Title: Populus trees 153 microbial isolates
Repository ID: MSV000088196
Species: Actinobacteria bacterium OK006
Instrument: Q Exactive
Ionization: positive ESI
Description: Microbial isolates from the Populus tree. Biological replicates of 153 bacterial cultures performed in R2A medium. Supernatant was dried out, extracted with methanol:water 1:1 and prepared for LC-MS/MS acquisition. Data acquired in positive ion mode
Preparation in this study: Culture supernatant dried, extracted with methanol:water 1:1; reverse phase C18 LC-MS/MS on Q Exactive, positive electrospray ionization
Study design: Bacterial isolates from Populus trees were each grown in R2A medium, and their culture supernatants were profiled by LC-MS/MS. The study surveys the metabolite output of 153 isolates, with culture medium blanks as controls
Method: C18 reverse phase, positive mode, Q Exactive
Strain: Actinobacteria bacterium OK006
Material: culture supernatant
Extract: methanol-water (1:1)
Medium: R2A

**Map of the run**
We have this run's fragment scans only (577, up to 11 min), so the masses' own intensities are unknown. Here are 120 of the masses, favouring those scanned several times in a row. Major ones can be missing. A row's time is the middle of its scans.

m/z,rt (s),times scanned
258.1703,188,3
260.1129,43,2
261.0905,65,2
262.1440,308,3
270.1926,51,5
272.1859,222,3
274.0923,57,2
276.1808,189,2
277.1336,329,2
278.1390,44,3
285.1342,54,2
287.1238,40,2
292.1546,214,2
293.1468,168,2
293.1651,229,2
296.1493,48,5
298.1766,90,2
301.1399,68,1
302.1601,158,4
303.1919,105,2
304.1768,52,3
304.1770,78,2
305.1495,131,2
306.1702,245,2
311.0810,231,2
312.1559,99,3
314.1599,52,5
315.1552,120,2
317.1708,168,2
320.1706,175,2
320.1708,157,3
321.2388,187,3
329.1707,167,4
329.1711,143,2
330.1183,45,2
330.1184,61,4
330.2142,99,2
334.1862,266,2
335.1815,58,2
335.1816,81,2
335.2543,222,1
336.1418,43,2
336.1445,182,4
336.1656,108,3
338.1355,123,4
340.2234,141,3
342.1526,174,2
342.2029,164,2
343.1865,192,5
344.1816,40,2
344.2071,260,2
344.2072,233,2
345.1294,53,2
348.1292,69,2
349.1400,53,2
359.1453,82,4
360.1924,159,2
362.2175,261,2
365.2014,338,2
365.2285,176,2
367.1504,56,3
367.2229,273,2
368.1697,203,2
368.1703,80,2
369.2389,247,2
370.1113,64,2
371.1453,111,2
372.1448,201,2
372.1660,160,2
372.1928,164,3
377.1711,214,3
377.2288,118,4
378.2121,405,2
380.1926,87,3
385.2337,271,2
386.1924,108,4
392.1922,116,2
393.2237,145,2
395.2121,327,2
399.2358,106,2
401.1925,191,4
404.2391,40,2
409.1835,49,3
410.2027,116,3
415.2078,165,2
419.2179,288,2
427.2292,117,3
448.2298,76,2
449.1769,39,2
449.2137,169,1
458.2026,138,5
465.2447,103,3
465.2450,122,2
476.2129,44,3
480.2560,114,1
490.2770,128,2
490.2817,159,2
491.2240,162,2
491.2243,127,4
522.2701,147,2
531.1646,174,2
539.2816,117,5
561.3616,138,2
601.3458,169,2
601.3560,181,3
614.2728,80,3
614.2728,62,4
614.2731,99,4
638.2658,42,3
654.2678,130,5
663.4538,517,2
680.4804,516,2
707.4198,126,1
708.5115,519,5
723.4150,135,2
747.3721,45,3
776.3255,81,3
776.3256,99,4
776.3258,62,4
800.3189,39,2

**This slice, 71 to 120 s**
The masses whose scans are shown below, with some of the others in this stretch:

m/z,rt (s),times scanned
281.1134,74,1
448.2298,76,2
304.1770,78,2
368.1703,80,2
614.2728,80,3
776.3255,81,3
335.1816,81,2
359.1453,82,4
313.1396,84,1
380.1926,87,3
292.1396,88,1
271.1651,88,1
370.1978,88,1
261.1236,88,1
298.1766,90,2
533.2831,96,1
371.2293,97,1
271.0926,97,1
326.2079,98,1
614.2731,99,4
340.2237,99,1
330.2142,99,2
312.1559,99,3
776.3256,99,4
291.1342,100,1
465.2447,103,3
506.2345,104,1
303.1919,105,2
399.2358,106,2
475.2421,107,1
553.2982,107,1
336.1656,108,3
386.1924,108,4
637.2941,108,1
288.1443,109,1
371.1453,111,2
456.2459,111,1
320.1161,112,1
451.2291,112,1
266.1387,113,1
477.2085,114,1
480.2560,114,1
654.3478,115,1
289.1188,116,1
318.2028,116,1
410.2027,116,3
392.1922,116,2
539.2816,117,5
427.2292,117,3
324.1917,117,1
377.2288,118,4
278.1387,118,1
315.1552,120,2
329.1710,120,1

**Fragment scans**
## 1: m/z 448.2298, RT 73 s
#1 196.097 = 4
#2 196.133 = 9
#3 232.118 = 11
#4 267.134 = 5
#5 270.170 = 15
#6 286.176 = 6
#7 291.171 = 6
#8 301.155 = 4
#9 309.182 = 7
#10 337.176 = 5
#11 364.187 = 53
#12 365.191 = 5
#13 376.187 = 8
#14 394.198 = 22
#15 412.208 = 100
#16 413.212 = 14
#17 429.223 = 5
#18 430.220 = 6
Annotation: Ion C19H34N3O9+, likely [M+H]+ of C19H33N3O9; structure open. Likely class: Carboxylic acids and derivatives.
Peaks:
  196.133 = C11H18NO2+
  232.118 = C10H18NO5+
  267.134 = C13H19N2O4+
  270.170 = C14H24NO4+
  286.176 = C13H24N3O4+
  291.171 = C16H23N2O3+
  301.155 = C17H21N2O3+
  309.182 = C16H25N2O4+
  337.176 = C17H25N2O5+
  364.187 = C18H26N3O5+
  376.187 = C19H26N3O5+
  394.198 = C19H28N3O6+
  412.208 = C19H30N3O7+
  430.220 = C19H32N3O8+

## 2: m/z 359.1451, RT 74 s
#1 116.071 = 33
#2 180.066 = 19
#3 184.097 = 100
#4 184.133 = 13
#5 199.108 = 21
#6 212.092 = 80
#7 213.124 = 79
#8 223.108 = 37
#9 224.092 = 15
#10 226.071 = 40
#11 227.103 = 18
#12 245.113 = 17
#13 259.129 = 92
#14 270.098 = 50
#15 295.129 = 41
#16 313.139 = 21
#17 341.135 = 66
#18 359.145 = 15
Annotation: Ion C15H23N2O8+, likely [M+H]+ of C15H22N2O8; structure open. Likely class: Carboxylic acids and derivatives.
Peaks:
  116.071 = C5H10NO2+
  180.066 = C9H10NO3+
  184.097 = C9H14NO3+
  184.133 = C10H18NO2+
  199.108 = C9H15N2O3+
  212.092 = C10H14NO4+
  213.124 = C10H17N2O3+
  223.108 = C11H15N2O3+
  224.092 = C11H14NO4+
  226.071 = C10H12NO5+
  227.103 = C10H15N2O4+
  245.113 = C10H17N2O5+
  259.129 = C11H19N2O5+
  270.098 = C12H16NO6+
  295.129 = C14H19N2O5+
  313.139 = C14H21N2O6+
  341.135 = C15H21N2O7+
  359.145 = precursor

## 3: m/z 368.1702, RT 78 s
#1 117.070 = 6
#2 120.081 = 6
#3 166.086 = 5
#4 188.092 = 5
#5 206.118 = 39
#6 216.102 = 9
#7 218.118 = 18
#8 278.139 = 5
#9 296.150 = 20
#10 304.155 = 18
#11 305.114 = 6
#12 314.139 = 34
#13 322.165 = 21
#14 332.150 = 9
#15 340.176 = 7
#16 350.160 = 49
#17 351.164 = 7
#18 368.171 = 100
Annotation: Composition C18H26NO7+; not identified further.
Peaks:
  117.070 = C9H9+
  120.081 = C8H10N+
  166.086 = C9H12NO2+
  188.092 = C8H14NO4+
  206.118 = C12H16NO2+
  216.102 = C13H14NO2+
  218.118 = C13H16NO2+
  278.139 = C15H20NO4+
  296.150 = C15H22NO5+
  304.155 = C17H22NO4+
  314.139 = C18H20NO4+
  322.165 = C17H24NO5+
  332.150 = C18H22NO5+
  340.176 = C17H26NO6+
  350.160 = C18H24NO6+
  368.171 = precursor

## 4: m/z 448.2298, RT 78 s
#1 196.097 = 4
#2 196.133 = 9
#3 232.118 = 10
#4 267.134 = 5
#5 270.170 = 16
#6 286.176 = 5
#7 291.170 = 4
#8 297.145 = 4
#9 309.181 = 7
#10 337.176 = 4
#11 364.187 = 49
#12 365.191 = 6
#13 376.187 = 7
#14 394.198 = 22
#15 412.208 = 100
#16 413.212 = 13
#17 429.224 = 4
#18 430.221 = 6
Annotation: Ion C19H34N3O9+, likely [M+H]+ of C19H33N3O9; structure open. Likely class: Carboxylic acids and derivatives.
Peaks:
  196.133 = C11H18NO2+
  232.118 = C10H18NO5+
  267.134 = C13H19N2O4+
  270.170 = C14H24NO4+
  286.176 = C13H24N3O4+
  291.170 = C16H23N2O3+
  309.181 = C16H25N2O4+
  364.187 = C18H26N3O5+
  376.187 = C19H26N3O5+
  394.198 = C19H28N3O6+
  412.208 = C19H30N3O7+

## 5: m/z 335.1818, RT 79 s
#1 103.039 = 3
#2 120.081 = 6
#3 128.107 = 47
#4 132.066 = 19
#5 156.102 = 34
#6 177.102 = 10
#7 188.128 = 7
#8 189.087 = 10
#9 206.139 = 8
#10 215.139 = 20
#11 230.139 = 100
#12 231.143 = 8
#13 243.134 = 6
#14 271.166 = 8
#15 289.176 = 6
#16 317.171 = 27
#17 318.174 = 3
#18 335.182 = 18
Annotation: Ion C14H27N2O7+, likely [M+H]+ of C14H26N2O7; structure open.
Peaks:
  120.081 = C8H10N+
  128.107 = C7H14NO+
  132.066 = C5H10NO3+
  156.102 = C8H14NO2+
  177.102 = C10H13N2O+
  188.128 = C9H18NO3+
  189.087 = C7H13N2O4+
  206.139 = C9H20NO4+
  215.139 = C10H19N2O3+
  230.139 = C11H20NO4+
  243.134 = C11H19N2O4+
  271.166 = C13H23N2O4+
  289.176 = C13H25N2O5+
  317.171 = C14H25N2O6+
  335.182 = precursor

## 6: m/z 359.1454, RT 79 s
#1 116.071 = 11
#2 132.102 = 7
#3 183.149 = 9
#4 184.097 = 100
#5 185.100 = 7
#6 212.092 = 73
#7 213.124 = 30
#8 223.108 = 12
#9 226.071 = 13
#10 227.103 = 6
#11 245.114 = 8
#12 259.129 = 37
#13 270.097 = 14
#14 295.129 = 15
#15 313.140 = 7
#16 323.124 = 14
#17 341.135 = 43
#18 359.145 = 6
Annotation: Ion C15H23N2O8+, likely [M+H]+ of C15H22N2O8; structure open. Likely class: Carboxylic acids and derivatives.
Peaks:
  116.071 = C5H10NO2+
  132.102 = C6H14NO2+
  183.149 = C10H19N2O+
  184.097 = C9H14NO3+
  212.092 = C10H14NO4+
  213.124 = C10H17N2O3+
  223.108 = C11H15N2O3+
  226.071 = C10H12NO5+
  227.103 = C10H15N2O4+
  245.114 = C10H17N2O5+
  259.129 = C11H19N2O5+
  270.097 = C12H16NO6+
  295.129 = C14H19N2O5+
  313.140 = C14H21N2O6+
  323.124 = C15H19N2O6+
  341.135 = C15H21N2O7+
  359.145 = precursor

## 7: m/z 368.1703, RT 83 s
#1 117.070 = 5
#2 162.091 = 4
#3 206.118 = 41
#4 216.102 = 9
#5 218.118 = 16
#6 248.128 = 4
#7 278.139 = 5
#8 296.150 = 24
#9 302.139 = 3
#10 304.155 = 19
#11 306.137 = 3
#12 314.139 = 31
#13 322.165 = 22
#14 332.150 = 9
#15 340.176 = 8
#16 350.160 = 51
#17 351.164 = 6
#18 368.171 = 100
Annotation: Composition C18H26NO7+; not identified further.
Peaks:
  117.070 = C9H9+
  162.091 = C10H12NO+
  206.118 = C12H16NO2+
  216.102 = C13H14NO2+
  218.118 = C13H16NO2+
  248.128 = C14H18NO3+
  278.139 = C15H20NO4+
  296.150 = C15H22NO5+
  302.139 = C17H20NO4+
  304.155 = C17H22NO4+
  314.139 = C18H20NO4+
  322.165 = C17H24NO5+
  332.150 = C18H22NO5+
  340.176 = C17H26NO6+
  350.160 = C18H24NO6+
  368.171 = precursor

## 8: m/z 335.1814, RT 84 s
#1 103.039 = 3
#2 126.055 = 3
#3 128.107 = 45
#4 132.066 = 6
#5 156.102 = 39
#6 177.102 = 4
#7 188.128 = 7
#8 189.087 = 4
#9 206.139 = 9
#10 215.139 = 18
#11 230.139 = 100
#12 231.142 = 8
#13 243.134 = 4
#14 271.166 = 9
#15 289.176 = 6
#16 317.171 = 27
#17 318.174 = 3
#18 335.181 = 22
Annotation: Ion C14H27N2O7+, likely [M+H]+ of C14H26N2O7; structure open.
Peaks:
  128.107 = C7H14NO+
  132.066 = C5H10NO3+
  156.102 = C8H14NO2+
  188.128 = C9H18NO3+
  189.087 = C7H13N2O4+
  206.139 = C9H20NO4+
  215.139 = C10H19N2O3+
  230.139 = C11H20NO4+
  271.166 = C13H23N2O4+
  289.176 = C13H25N2O5+
  317.171 = C14H25N2O6+
  335.181 = precursor

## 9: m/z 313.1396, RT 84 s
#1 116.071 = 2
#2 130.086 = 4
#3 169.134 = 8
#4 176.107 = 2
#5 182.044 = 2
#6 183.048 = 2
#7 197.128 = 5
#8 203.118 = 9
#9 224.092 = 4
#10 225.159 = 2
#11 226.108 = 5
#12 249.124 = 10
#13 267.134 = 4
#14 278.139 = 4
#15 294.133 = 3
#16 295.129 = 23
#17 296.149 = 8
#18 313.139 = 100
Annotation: Tentative composition C14H21N2O6+.
Peaks:
  116.071 = C5H10NO2+
  130.086 = C6H12NO2+
  169.134 = C9H17N2O+
  176.107 = C11H14NO+
  182.044 = C8H8NO4+
  197.128 = C10H17N2O2+
  203.118 = C12H15N2O+
  224.092 = C11H14NO4+
  225.159 = C12H21N2O2+
  226.108 = C11H16NO4+
  249.124 = C13H17N2O3+
  267.134 = C13H19N2O4+
  295.129 = C14H19N2O5+
  313.139 = precursor

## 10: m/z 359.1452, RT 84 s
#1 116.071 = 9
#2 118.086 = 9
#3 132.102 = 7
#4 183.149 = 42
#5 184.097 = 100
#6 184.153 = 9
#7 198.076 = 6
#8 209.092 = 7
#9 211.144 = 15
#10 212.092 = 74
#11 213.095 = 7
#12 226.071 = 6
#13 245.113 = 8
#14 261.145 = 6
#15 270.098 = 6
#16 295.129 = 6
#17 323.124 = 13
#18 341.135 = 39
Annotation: Ion C15H23N2O8+, likely [M+H]+ of C15H22N2O8; structure open. Likely class: Carboxylic acids and derivatives.
Peaks:
  116.071 = C5H10NO2+
  118.086 = C5H12NO2+
  132.102 = C6H14NO2+
  183.149 = C10H19N2O+
  184.097 = C9H14NO3+
  198.076 = C9H12NO4+
  209.092 = C10H13N2O3+
  211.144 = C11H19N2O2+
  212.092 = C10H14NO4+
  226.071 = C10H12NO5+
  245.113 = C10H17N2O5+
  261.145 = C11H21N2O5+
  270.098 = C12H16NO6+
  295.129 = C14H19N2O5+
  323.124 = C15H19N2O6+
  341.135 = C15H21N2O7+

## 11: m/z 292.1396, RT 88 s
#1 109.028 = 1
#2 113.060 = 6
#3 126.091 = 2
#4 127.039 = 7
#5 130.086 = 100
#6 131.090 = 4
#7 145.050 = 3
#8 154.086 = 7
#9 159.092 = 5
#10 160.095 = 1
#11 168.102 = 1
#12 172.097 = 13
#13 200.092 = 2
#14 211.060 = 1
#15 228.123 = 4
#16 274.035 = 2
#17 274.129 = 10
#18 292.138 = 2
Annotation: Ion C12H22NO7+, likely [M+H]+ of C12H21NO7; structure open.
Peaks:
  113.060 = C6H9O2+
  127.039 = C6H7O3+
  130.086 = C6H12NO2+
  154.086 = C8H12NO2+
  172.097 = C8H14NO3+
  228.123 = C11H18NO4+
  274.129 = C12H20NO6+
  292.138 = precursor

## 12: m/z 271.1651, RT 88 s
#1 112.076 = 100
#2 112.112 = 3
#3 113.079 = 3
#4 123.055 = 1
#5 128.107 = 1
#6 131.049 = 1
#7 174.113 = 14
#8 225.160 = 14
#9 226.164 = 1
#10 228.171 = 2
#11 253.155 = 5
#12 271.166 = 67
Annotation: Ion C13H23N2O4+, likely [M+H]+ of C13H22N2O4; structure open. Likely class: Carboxylic acids and derivatives.
Peaks:
  112.076 = C6H10NO+
  174.113 = C8H16NO3+
  225.160 = C12H21N2O2+
  253.155 = C13H21N2O3+
  271.166 = precursor

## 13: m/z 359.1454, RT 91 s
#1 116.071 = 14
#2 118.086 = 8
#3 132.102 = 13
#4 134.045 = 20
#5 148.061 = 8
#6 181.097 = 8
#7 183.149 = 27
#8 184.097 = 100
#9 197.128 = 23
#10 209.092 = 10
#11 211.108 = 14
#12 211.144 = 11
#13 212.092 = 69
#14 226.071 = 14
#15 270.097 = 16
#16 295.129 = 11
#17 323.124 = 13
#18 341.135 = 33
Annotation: Ion C15H23N2O8+, likely [M+H]+ of C15H22N2O8; structure open. Likely class: Carboxylic acids and derivatives.
Peaks:
  116.071 = C5H10NO2+
  118.086 = C5H12NO2+
  132.102 = C6H14NO2+
  134.045 = C4H8NO4+
  148.061 = C5H10NO4+
  181.097 = C9H13N2O2+
  183.149 = C10H19N2O+
  184.097 = C9H14NO3+
  197.128 = C10H17N2O2+
  209.092 = C10H13N2O3+
  211.108 = C10H15N2O3+
  211.144 = C11H19N2O2+
  212.092 = C10H14NO4+
  226.071 = C10H12NO5+
  270.097 = C12H16NO6+
  295.129 = C14H19N2O5+
  323.124 = C15H19N2O6+
  341.135 = C15H21N2O7+

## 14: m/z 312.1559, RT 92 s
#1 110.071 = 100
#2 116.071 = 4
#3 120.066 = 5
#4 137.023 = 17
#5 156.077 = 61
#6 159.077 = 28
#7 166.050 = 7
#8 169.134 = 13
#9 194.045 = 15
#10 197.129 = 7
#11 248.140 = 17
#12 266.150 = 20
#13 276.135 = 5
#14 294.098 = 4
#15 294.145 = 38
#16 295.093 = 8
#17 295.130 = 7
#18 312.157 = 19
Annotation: Ion C14H22N3O5+, likely [M+H]+ of C14H21N3O5; structure open. Likely class: Carboxylic acids and derivatives.
Peaks:
  110.071 = C5H8N3+
  120.066 = C4H10NO3+
  137.023 = C7H5O3+
  156.077 = C6H10N3O2+
  159.077 = C6H11N2O3+
  166.050 = C8H8NO3+
  169.134 = C9H17N2O+
  194.045 = C9H8NO4+
  197.129 = C10H17N2O2+
  248.140 = C13H18N3O2+
  266.150 = C13H20N3O3+
  276.135 = C14H18N3O3+
  294.145 = C14H20N3O4+
  295.130 = C14H19N2O5+
  312.157 = precursor

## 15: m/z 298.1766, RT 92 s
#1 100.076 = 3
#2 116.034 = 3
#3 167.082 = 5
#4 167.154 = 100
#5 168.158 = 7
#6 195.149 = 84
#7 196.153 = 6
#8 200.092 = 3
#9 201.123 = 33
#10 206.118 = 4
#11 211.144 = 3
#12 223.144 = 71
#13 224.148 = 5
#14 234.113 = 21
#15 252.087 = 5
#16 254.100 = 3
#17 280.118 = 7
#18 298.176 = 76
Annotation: Tentative composition C14H24N3O4+.
Peaks:
  167.082 = C8H11N2O2+
  167.154 = C10H19N2+
  195.149 = C11H19N2O+
  201.123 = C9H17N2O3+
  223.144 = C12H19N2O2+
  234.113 = C13H16NO3+
  298.176 = precursor

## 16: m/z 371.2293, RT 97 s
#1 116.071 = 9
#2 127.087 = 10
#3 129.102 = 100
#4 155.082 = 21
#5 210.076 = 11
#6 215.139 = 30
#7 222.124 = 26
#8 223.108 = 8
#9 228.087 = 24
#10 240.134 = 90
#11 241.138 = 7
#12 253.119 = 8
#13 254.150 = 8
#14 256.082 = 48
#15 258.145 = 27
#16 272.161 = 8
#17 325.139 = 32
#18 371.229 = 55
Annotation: Composition C17H31N4O5+; not identified further.
Peaks:
  116.071 = C5H10NO2+
  127.087 = C6H11N2O+
  129.102 = C6H13N2O+
  155.082 = C7H11N2O2+
  210.076 = C10H12NO4+
  215.139 = C10H19N2O3+
  222.124 = C11H16N3O2+
  223.108 = C11H15N2O3+
  228.087 = C10H14NO5+
  240.134 = C11H18N3O3+
  253.119 = C12H17N2O4+
  254.150 = C12H20N3O3+
  258.145 = C11H20N3O4+
  272.161 = C12H22N3O4+
  371.229 = precursor

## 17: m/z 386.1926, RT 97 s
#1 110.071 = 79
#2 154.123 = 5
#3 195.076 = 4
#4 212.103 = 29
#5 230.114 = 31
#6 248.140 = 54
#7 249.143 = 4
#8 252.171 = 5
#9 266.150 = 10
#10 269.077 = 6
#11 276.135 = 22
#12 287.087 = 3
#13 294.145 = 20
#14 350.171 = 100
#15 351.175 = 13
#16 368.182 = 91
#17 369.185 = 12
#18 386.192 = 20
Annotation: Ion C17H28N3O7+, likely [M+H]+ of C17H27N3O7; structure open.
Peaks:
  110.071 = C5H8N3+
  154.123 = C9H16NO+
  195.076 = C9H11N2O3+
  212.103 = C9H14N3O3+
  230.114 = C9H16N3O4+
  248.140 = C13H18N3O2+
  252.171 = C13H22N3O2+
  266.150 = C13H20N3O3+
  269.077 = C11H13N2O6+
  276.135 = C14H18N3O3+
  294.145 = C14H20N3O4+
  350.171 = C17H24N3O5+
  368.182 = C17H26N3O6+
  386.192 = precursor

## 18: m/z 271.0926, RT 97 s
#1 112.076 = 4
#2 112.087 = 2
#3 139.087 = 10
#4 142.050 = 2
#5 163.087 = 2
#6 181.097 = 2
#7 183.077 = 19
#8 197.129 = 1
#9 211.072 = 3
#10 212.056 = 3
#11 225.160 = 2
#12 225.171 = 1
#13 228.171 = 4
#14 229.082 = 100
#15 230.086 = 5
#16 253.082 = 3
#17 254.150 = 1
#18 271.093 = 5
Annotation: Ion C11H15N2O6+, likely [M+H]+ of C11H14N2O6; structure open. Likely class: Carboxylic acids and derivatives.
Peaks:
  139.087 = C7H11N2O+
  183.077 = C8H11N2O3+
  229.082 = C9H13N2O5+
  271.093 = precursor

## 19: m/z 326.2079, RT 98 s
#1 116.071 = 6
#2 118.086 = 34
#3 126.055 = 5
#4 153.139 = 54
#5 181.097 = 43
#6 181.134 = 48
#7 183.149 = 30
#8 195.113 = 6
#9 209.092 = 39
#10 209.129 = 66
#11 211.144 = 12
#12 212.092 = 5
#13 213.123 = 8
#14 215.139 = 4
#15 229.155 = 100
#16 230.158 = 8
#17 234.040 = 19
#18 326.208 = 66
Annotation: Ion C16H28N3O4+, likely [M+H]+ of C16H27N3O4; structure open.
Peaks:
  116.071 = C5H10NO2+
  118.086 = C5H12NO2+
  126.055 = C6H8NO2+
  153.139 = C9H17N2+
  181.097 = C9H13N2O2+
  181.134 = C10H17N2O+
  183.149 = C10H19N2O+
  195.113 = C10H15N2O2+
  209.092 = C10H13N2O3+
  209.129 = C11H17N2O2+
  211.144 = C11H19N2O2+
  212.092 = C10H14NO4+
  213.123 = C10H17N2O3+
  215.139 = C10H19N2O3+
  229.155 = C11H21N2O3+
  326.208 = precursor

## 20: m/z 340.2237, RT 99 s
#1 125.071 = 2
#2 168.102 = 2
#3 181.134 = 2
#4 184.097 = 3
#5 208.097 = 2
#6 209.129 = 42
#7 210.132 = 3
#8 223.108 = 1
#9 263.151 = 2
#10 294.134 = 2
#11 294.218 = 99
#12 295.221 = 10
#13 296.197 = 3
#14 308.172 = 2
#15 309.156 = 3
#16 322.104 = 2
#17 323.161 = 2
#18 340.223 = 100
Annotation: Ion C17H30N3O4+, likely [M+H]+ of C17H29N3O4; structure open. Likely class: Carboxylic acids and derivatives.
Peaks:
  209.129 = C11H17N2O2+
  294.218 = C16H28N3O2+
  340.223 = precursor

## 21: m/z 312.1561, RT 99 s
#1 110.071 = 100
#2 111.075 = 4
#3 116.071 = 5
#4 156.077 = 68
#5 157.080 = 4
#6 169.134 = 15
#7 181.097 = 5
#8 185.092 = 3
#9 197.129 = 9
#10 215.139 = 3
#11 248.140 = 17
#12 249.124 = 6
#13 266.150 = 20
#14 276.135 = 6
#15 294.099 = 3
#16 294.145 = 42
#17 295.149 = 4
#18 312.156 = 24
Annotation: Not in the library, but it fragments like 3-hydroxybutyroyl histidine (CC(O)CC(=O)NC(Cc1c[nH]cn1)C(=O)O) offset by +70.0419 = +C4H6O. So [M+H]+ of C14H21N3O5. The scaffold is a hypothesis.
Peaks:
  110.071 = C5H8N3+
  156.077 = C6H10N3O2+
  181.097 = C9H13N2O2+
  248.140 = C13H18N3O2+
  266.150 = C13H20N3O3+
  276.135 = C14H18N3O3+
  294.145 = C14H20N3O4+
  312.156 = precursor

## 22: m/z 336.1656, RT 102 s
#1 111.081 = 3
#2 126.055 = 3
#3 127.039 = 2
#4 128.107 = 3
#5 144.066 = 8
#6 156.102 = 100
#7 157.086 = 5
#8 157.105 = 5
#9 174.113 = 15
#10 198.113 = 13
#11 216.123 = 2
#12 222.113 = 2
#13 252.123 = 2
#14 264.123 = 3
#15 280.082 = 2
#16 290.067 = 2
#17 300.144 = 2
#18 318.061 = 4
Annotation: Composition C14H26NO8+; not identified further.
Peaks:
  144.066 = C6H10NO3+
  156.102 = C8H14NO2+
  157.086 = C8H13O3+
  174.113 = C8H16NO3+
  198.113 = C10H16NO3+

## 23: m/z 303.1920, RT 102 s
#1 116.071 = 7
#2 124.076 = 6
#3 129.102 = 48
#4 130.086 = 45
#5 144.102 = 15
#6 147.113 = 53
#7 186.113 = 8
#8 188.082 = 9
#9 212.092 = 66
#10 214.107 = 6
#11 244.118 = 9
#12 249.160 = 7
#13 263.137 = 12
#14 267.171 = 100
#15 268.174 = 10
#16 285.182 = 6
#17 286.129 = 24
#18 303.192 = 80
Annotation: Ion C14H27N2O5+, likely [M+H]+ of C14H26N2O5; structure open. Likely class: Carboxylic acids and derivatives.
Peaks:
  116.071 = C5H10NO2+
  124.076 = C7H10NO+
  129.102 = C6H13N2O+
  130.086 = C6H12NO2+
  144.102 = C7H14NO2+
  147.113 = C6H15N2O2+
  186.113 = C9H16NO3+
  214.107 = C10H16NO4+
  244.118 = C11H18NO5+
  249.160 = C14H21N2O2+
  267.171 = C14H23N2O3+
  285.182 = C14H25N2O4+
  303.192 = precursor

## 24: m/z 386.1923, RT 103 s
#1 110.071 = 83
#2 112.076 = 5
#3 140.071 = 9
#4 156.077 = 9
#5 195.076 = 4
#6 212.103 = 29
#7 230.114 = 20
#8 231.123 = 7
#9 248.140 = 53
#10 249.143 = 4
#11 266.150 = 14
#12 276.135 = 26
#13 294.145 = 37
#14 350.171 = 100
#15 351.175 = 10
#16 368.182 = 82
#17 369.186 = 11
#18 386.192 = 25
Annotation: Composition C17H28N3O7+; not identified further.
Peaks:
  110.071 = C5H8N3+
  140.071 = C7H10NO2+
  156.077 = C6H10N3O2+
  212.103 = C9H14N3O3+
  230.114 = C9H16N3O4+
  231.123 = C11H19O5+
  248.140 = C13H18N3O2+
  266.150 = C13H20N3O3+
  276.135 = C14H18N3O3+
  294.145 = C14H20N3O4+
  350.171 = C17H24N3O5+
  368.182 = C17H26N3O6+
  386.192 = precursor

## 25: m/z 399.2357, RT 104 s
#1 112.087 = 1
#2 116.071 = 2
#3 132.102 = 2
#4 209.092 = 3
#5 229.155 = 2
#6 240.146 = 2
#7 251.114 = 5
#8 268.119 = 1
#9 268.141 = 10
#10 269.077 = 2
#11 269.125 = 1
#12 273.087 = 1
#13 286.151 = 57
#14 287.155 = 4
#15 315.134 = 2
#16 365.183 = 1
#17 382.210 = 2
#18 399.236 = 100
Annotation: Ion C17H31N6O5+, likely [M+H]+ of C17H30N6O5; structure open.
Peaks:
  209.092 = C10H13N2O3+
  240.146 = C10H18N5O2+
  251.114 = C11H15N4O3+
  268.141 = C11H18N5O3+
  286.151 = C11H20N5O4+
  399.236 = precursor

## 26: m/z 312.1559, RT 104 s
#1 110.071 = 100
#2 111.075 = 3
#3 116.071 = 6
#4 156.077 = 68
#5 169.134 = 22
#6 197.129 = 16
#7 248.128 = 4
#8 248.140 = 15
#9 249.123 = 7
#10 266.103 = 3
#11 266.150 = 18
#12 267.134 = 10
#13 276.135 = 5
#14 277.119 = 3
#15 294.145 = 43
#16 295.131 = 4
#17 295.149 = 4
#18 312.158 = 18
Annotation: Ion C14H22N3O5+, likely [M+H]+ of C14H21N3O5; structure open. Likely class: Carboxylic acids and derivatives.
Peaks:
  110.071 = C5H8N3+
  116.071 = C5H10NO2+
  156.077 = C6H10N3O2+
  169.134 = C9H17N2O+
  197.129 = C10H17N2O2+
  248.140 = C13H18N3O2+
  249.123 = C13H17N2O3+
  266.150 = C13H20N3O3+
  267.134 = C13H19N2O4+
  276.135 = C14H18N3O3+
  294.145 = C14H20N3O4+
  312.158 = precursor

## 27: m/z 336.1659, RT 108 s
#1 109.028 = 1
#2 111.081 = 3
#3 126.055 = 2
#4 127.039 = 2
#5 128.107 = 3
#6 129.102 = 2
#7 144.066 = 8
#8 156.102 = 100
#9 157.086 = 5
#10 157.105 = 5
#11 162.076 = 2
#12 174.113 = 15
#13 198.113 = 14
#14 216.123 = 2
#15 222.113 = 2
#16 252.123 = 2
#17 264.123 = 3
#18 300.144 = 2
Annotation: Composition C14H26NO8+; not identified further.
Peaks:
  144.066 = C6H10NO3+
  156.102 = C8H14NO2+
  157.086 = C8H13O3+
  174.113 = C8H16NO3+
  198.113 = C10H16NO3+

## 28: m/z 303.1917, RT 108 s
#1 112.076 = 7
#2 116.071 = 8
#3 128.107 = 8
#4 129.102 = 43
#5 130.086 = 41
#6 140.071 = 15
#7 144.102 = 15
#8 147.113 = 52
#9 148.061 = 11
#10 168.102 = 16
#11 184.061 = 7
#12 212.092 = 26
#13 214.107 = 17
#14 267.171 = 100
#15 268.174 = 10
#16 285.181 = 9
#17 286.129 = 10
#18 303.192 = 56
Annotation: Ion C14H27N2O5+, likely [M+H]+ of C14H26N2O5; structure open. Likely class: Carboxylic acids and derivatives.
Peaks:
  112.076 = C6H10NO+
  116.071 = C5H10NO2+
  128.107 = C7H14NO+
  129.102 = C6H13N2O+
  130.086 = C6H12NO2+
  140.071 = C7H10NO2+
  144.102 = C7H14NO2+
  147.113 = C6H15N2O2+
  148.061 = C5H10NO4+
  168.102 = C9H14NO2+
  214.107 = C10H16NO4+
  267.171 = C14H23N2O3+
  285.181 = C14H25N2O4+
  303.192 = precursor

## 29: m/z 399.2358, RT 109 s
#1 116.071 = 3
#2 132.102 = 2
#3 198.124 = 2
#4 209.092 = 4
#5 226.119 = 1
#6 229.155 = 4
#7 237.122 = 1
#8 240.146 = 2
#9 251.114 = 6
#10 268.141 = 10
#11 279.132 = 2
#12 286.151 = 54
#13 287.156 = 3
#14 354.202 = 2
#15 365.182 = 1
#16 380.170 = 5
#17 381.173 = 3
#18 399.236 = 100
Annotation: Ion C17H31N6O5+, likely [M+H]+ of C17H30N6O5; structure open.
Peaks:
  116.071 = C5H10NO2+
  198.124 = C9H16N3O2+
  209.092 = C10H13N2O3+
  229.155 = C11H21N2O3+
  251.114 = C11H15N4O3+
  268.141 = C11H18N5O3+
  286.151 = C11H20N5O4+
  399.236 = precursor

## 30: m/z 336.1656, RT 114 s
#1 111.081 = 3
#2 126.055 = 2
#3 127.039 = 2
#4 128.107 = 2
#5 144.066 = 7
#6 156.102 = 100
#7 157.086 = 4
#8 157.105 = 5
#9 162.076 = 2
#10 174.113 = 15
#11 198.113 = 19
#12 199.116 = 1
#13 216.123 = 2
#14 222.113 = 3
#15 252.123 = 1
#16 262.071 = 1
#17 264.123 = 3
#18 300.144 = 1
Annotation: Ion C14H26NO8+, likely [M+H]+ of C14H25NO8; structure open.
Peaks:
  144.066 = C6H10NO3+
  156.102 = C8H14NO2+
  157.086 = C8H13O3+
  174.113 = C8H16NO3+
  198.113 = C10H16NO3+
Candidates for C14H25NO8 [M+H]+, with the chance of each:
  O=C(O)CCCCCCC(=O)NC1OC(CO)C(O)C(O)C1O (in silico) 0.12
  none of these 0.88

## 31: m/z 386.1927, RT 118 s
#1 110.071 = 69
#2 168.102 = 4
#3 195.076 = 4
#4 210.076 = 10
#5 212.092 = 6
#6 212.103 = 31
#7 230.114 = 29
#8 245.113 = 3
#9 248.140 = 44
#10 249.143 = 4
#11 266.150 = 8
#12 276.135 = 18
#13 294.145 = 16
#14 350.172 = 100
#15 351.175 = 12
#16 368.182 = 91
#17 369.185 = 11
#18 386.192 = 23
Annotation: Ion C17H28N3O7+, likely [M+H]+ of C17H27N3O7; structure open.
Peaks:
  110.071 = C5H8N3+
  195.076 = C9H11N2O3+
  210.076 = C10H12NO4+
  212.092 = C10H14NO4+
  212.103 = C9H14N3O3+
  230.114 = C9H16N3O4+
  248.140 = C13H18N3O2+
  266.150 = C13H20N3O3+
  276.135 = C14H18N3O3+
  294.145 = C14H20N3O4+
  350.172 = C17H24N3O5+
  368.182 = C17H26N3O6+
  386.192 = precursor

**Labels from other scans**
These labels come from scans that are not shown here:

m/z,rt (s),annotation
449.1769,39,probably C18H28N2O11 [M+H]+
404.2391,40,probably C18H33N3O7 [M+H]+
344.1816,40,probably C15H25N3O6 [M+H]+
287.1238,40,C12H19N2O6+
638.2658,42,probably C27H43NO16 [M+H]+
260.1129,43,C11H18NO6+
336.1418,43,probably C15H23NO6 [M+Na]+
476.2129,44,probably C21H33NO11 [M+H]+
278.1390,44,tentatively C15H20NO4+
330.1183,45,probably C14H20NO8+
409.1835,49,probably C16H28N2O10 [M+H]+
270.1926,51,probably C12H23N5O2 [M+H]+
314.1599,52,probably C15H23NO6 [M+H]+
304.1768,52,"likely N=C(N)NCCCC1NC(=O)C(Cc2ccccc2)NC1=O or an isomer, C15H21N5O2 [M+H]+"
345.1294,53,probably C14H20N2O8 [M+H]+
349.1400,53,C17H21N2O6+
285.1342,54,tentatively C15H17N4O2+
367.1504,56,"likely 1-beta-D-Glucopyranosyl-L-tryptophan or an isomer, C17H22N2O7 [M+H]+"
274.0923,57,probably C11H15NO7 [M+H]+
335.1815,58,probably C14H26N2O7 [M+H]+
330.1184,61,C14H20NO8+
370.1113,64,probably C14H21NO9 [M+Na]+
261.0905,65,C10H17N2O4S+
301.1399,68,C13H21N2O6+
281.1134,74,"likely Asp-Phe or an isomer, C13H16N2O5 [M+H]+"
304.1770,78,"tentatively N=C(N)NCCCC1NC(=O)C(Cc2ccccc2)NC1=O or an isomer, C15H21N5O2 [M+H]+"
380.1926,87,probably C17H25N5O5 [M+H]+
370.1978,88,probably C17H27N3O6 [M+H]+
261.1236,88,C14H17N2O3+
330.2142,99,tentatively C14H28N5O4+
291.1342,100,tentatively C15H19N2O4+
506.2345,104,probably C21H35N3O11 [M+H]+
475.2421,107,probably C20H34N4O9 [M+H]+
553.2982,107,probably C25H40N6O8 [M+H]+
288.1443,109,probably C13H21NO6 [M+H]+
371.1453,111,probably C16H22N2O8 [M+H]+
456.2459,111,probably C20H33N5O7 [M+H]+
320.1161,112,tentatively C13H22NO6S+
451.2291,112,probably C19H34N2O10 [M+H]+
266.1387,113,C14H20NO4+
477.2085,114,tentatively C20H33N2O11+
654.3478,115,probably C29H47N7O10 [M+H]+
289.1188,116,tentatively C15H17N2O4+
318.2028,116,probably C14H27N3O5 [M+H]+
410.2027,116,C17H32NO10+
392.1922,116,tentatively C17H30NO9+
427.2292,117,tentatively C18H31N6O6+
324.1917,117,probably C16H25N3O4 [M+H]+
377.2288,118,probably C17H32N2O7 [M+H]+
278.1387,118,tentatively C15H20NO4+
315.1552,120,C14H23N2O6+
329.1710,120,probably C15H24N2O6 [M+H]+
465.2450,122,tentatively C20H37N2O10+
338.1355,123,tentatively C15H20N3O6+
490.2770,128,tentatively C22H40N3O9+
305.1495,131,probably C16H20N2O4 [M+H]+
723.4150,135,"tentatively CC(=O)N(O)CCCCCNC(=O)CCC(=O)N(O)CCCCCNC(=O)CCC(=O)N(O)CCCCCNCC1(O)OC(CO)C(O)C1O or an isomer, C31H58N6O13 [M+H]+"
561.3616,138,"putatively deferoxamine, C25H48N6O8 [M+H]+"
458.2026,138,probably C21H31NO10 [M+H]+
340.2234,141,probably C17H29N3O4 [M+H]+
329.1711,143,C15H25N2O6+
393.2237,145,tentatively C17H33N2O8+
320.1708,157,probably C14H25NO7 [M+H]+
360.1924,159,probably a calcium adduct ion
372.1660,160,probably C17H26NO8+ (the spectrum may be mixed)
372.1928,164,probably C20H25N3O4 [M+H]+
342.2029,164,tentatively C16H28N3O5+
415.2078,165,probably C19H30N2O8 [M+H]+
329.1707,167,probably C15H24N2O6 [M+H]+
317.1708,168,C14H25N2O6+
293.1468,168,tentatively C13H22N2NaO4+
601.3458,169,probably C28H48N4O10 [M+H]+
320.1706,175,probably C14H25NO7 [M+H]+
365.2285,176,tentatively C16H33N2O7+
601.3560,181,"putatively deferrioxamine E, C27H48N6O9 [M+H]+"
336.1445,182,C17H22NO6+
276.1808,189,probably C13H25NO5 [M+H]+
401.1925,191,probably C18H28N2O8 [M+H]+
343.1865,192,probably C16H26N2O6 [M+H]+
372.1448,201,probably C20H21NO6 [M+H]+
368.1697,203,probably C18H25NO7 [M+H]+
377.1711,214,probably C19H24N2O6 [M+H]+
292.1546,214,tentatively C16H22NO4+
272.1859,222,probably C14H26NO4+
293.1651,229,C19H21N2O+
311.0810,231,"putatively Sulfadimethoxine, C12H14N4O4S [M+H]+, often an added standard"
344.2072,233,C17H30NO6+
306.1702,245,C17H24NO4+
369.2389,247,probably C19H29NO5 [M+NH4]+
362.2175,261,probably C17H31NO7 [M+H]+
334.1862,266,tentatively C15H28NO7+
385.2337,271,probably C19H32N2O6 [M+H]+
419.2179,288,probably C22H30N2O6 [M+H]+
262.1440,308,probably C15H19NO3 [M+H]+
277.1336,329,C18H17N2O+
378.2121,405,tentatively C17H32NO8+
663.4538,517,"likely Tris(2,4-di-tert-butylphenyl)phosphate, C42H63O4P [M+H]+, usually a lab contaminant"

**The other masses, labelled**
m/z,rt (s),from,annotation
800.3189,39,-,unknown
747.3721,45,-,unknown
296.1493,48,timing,probably [M+H-H2O]+ of the molecule that gives 314.1599 (C15H23NO6)
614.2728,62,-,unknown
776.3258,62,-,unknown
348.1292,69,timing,probably [M+H]+ of the molecule that gives 370.1113 (C14H21NO9)
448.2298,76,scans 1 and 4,probably C19H33N3O9 [M+H]+
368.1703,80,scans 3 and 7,C18H26NO7+
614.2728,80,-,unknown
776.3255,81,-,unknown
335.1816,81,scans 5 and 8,probably C14H26N2O7 [M+H]+
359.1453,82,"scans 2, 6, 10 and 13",probably C15H22N2O8 [M+H]+
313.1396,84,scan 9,tentatively C14H21N2O6+
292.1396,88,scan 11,probably C12H21NO7 [M+H]+
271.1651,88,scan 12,probably C13H22N2O4 [M+H]+
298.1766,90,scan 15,tentatively C14H24N3O4+
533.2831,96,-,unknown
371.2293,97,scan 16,C17H31N4O5+
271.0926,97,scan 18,probably C11H14N2O6 [M+H]+
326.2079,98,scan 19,probably C16H27N3O4 [M+H]+
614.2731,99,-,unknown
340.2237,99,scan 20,probably C17H29N3O4 [M+H]+
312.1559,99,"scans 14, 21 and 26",probably C14H21N3O5 [M+H]+
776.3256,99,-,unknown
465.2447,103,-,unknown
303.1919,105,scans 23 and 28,probably C14H26N2O5 [M+H]+
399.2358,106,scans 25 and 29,probably C17H30N6O5 [M+H]+
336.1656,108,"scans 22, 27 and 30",probably C14H25NO8 [M+H]+
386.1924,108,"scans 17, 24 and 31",probably C17H27N3O7 [M+H]+
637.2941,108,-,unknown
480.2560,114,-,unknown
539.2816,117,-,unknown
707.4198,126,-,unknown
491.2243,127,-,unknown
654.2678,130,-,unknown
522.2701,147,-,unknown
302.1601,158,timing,probably [M+H-H2O]+ of the molecule that gives 320.1708 (C14H25NO7)
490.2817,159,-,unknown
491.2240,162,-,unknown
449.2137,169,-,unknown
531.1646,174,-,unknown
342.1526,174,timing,probably [M+Na]+ of the molecule that gives 320.1706 (C14H25NO7)
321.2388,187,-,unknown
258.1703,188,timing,probably [M+H-H2O]+ of the molecule that gives 276.1808 (C13H25NO5)
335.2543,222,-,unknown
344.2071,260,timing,probably [M+H-H2O]+ of the molecule that gives 362.2175 (C17H31NO7)
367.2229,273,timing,probably [M+H-H2O]+ of the molecule that gives 385.2337 (C19H32N2O6)
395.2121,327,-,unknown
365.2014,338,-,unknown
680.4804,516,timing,"probably [M+NH4]+ of the molecule that gives 663.4538 (likely Tris(2,4-di-tert-butylphenyl)phosphate), usually a lab contaminant"
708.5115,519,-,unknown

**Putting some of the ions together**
- At 52 s, 2 masses probably come from one molecule, C15H23NO6: 314.1599 [M+H]+ and 296.1493 [M+H-H2O]+.
- At 64 s, 2 masses probably come from one molecule, C14H21NO9: 370.1113 [M+Na]+ and 348.1292 [M+H]+.
- At 157 s, 2 masses probably come from one molecule, C14H25NO7: 320.1708 [M+H]+ and 302.1601 [M+H-H2O]+.
- At 175 s, 2 masses probably come from one molecule, C14H25NO7: 320.1706 [M+H]+ and 342.1526 [M+Na]+.
- At 189 s, 2 masses probably come from one molecule, C13H25NO5: 276.1808 [M+H]+ and 258.1703 [M+H-H2O]+.
- At 261 s, 2 masses probably come from one molecule, C17H31NO7: 362.2175 [M+H]+ and 344.2071 [M+H-H2O]+.
- At 271 s, 2 masses probably come from one molecule, C19H32N2O6: 385.2337 [M+H]+ and 367.2229 [M+H-H2O]+.
- At 517 s, 2 masses probably come from one molecule, likely Tris(2,4-di-tert-butylphenyl)phosphate (C42H63O4P), usually a lab contaminant: 663.4538 [M+H]+ and 680.4804 [M+NH4]+.